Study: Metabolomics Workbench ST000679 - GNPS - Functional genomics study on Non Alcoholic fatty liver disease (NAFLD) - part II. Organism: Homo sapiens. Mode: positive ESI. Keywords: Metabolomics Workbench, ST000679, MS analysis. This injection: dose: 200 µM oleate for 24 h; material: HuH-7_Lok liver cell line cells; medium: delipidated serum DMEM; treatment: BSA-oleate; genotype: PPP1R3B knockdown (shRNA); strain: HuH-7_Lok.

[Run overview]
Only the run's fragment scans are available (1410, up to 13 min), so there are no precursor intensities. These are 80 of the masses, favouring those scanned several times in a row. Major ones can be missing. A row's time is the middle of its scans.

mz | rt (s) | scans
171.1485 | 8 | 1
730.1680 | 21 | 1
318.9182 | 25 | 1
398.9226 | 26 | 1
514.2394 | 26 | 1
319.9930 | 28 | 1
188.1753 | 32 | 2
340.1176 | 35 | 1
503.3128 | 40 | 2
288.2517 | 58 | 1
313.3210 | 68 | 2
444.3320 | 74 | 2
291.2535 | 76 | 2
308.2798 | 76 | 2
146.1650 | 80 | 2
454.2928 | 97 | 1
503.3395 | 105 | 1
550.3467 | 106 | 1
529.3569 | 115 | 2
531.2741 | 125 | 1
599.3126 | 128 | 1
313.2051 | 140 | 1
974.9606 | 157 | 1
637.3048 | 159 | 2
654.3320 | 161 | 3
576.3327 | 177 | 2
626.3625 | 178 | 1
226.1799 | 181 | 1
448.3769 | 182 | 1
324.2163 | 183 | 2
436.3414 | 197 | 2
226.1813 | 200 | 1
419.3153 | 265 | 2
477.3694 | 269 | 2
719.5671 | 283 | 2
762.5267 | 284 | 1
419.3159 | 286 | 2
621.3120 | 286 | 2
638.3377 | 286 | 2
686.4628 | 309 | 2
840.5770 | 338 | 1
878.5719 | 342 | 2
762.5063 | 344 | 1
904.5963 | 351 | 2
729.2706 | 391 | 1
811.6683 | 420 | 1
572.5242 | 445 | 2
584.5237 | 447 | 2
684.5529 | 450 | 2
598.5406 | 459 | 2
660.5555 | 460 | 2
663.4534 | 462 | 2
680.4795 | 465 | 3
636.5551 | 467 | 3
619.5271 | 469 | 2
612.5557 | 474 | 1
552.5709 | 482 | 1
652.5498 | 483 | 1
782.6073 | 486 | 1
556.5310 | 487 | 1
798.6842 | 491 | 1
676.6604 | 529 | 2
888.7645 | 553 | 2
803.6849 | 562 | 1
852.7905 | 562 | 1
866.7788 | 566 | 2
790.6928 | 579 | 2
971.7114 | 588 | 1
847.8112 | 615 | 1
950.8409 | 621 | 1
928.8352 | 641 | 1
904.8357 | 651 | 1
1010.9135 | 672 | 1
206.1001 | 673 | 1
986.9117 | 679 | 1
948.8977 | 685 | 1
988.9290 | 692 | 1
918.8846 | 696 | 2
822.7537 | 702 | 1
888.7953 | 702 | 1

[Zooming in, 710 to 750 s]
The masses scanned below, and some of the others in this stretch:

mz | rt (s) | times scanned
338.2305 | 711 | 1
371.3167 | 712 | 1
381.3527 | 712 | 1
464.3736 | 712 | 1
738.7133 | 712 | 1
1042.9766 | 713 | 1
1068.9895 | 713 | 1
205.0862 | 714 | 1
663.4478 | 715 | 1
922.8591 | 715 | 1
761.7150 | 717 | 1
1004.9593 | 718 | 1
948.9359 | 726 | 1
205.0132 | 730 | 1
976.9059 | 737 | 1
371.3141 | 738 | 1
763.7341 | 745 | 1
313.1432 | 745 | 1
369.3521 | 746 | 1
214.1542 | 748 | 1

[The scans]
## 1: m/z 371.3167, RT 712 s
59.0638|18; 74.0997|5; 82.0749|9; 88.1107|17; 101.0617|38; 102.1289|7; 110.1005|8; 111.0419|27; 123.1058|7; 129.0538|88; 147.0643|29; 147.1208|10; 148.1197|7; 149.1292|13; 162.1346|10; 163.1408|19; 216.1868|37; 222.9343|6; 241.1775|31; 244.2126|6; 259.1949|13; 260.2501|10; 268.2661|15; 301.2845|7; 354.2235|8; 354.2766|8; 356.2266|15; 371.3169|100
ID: Ion formula C22H43O4+; adduct and structure open.

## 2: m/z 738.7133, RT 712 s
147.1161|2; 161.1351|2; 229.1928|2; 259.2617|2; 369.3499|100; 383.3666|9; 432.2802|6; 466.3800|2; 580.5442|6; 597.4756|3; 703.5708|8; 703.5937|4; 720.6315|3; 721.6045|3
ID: Fragments are those of a cholesteryl ester. Mass fits CE 23:1, C50H88O2, as [M+NH4]+. Double-bond position and branching are not determined.
Annotated peaks:
- 369.3499 C27H45+
- 383.3666 C28H47+
- 580.5442 C40H70NO+ loss of C10H22O

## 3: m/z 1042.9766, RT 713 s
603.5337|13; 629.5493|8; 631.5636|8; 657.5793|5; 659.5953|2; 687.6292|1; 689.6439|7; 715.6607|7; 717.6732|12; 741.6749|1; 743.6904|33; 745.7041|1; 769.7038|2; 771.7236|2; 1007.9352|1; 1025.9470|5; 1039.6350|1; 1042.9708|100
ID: Ion formula probably C67H128NO6+.
Annotated peaks:
- 603.5337 C39H71O4+
- 629.5493 C41H73O4+
- 631.5636 C41H75O4+
- 657.5793 C43H77O4+
- 659.5953 C43H79O4+
- 689.6439 C45H85O4+
- 715.6607 C47H87O4+
- 717.6732 C47H89O4+
- 743.6904 C49H91O4+
- 769.7038 C51H93O4+
- 771.7236 C51H95O4+
- 1025.9470 C67H125O6+ loss of NH3
- 1042.9708 C67H128NO6+ precursor

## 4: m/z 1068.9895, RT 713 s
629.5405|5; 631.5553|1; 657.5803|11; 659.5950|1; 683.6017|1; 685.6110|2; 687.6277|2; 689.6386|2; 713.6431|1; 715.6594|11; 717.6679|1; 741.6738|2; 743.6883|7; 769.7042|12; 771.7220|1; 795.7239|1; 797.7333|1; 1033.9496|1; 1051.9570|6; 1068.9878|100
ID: Ion formula probably C69H130NO6+.
Annotated peaks:
- 629.5405 C40H71NO4+•
- 657.5803 C43H77O4+
- 659.5950 C43H79O4+
- 685.6110 C45H81O4+
- 687.6277 C45H83O4+
- 689.6386 C45H85O4+
- 713.6431 C47H85O4+
- 715.6594 C47H87O4+
- 741.6738 C49H89O4+
- 743.6883 C49H91O4+
- 769.7042 C51H93O4+
- 771.7220 C51H95O4+
- 795.7239 C53H95O4+
- 797.7333 C53H97O4+
- 1033.9496 C69H125O5+ loss of H2O + NH3
- 1051.9570 C69H127O6+ loss of NH3
- 1068.9878 C69H130NO6+ precursor

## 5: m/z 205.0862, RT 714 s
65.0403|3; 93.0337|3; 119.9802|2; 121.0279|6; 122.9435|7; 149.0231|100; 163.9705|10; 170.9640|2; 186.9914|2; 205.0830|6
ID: [M+H-H2O]+ of C12H14O4; probably Monobutyl phthalate, CCCCOC(=O)c1ccccc1C(=O)O or a near isomer.
Annotated peaks:
- 121.0279 C7H5O2+ loss of C5H8O
- 149.0231 C8H5O3+ loss of C4H8
Possible structures for C12H14O4 [M+H-H2O]+ (probability):
- Monobutyl phthalate, CCCCOC(=O)c1ccccc1C(=O)O 0.40
- none of these 0.60

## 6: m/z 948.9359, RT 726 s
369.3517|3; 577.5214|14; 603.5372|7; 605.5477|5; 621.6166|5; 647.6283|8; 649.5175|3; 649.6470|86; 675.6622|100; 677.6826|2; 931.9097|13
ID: Ion formula probably C61H122NO5+.
Annotated peaks:
- 621.6166 C41H81O3+
- 647.6283 C43H83O3+
- 649.6470 C43H85O3+
- 675.6622 C45H87O3+
- 931.9097 C61H119O5+ loss of NH3

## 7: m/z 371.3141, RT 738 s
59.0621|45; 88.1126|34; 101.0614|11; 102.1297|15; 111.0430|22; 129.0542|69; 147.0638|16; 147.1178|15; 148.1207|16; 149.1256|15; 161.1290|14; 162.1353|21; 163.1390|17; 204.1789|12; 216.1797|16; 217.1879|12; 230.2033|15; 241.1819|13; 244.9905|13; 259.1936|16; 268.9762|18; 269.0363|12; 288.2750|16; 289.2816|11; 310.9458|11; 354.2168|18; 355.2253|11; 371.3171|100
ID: Ion formula probably C22H43O4+. This scan alone may not settle the call.

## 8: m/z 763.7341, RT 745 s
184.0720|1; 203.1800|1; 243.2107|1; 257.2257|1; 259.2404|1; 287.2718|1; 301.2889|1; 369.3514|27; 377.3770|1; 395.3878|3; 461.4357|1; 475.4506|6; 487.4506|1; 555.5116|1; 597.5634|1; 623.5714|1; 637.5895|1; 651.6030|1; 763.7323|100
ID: Likely the lipid CE 26:1 (C53H94O2, [M+H]+).
Annotated peaks:
- 287.2718 C21H35+
- 369.3514 C27H45+
- 377.3770 C26H49O+
- 395.3878 C26H51O2+
- 475.4506 C32H59O2+
- 487.4506 C33H59O2+
- 763.7323 C53H95O2+ precursor

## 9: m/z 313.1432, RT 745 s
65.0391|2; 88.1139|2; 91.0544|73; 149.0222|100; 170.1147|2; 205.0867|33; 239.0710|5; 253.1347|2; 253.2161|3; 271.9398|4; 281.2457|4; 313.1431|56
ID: [M+H]+ of C19H20O4; probably Benzyl butyl phthalate, CCCCOC(=O)c1ccccc1C(=O)OCc1ccccc1 or a near isomer. Class: Benzene and substituted derivatives.
Annotated peaks:
- 91.0544 C7H7+
- 149.0222 C8H5O3+ loss of C11H16O
- 205.0867 C12H13O3+ loss of C7H8O
- 239.0710 C15H11O3+ loss of C4H10O
- 313.1431 C19H21O4+ precursor
Possible structures for C19H20O4 [M+H]+ (probability):
- Benzyl butyl phthalate, CCCCOC(=O)c1ccccc1C(=O)OCc1ccccc1 0.44
- none of these 0.56

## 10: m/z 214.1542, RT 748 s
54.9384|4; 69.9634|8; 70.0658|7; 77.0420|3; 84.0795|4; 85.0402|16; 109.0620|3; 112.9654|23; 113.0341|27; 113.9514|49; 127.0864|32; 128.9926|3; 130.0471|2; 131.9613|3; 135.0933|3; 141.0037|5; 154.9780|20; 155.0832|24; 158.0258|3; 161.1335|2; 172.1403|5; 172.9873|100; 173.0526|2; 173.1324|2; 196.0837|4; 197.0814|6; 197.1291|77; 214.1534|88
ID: C10H20N3O2+; most likely C10H19N3O2 as [M+H]+. No structure assigned.

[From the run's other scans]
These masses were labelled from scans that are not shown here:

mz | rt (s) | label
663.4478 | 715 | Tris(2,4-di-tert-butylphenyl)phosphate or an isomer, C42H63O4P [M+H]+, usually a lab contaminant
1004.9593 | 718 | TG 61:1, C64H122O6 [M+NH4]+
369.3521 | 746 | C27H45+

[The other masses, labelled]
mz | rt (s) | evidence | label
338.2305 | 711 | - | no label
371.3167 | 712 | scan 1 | probably C22H43O4+
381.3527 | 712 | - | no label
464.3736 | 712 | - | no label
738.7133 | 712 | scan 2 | CE 23:1, C50H88O2 [M+NH4]+
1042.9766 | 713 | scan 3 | tentatively C67H128NO6+
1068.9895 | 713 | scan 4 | tentatively C69H130NO6+
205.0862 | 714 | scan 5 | likely Monobutyl phthalate or an isomer, C12H14O4 [M+H-H2O]+, usually a lab contaminant
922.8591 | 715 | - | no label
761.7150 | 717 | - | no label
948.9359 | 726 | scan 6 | tentatively C61H122NO5+
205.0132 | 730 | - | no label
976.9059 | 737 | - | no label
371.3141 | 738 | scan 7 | tentatively C22H43O4+
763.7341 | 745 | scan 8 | likely CE 26:1, C53H94O2 [M+H]+
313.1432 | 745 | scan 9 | likely Benzyl butyl phthalate or an isomer, C19H20O4 [M+H]+, usually a lab contaminant
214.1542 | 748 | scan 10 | probably C10H19N3O2 [M+H]+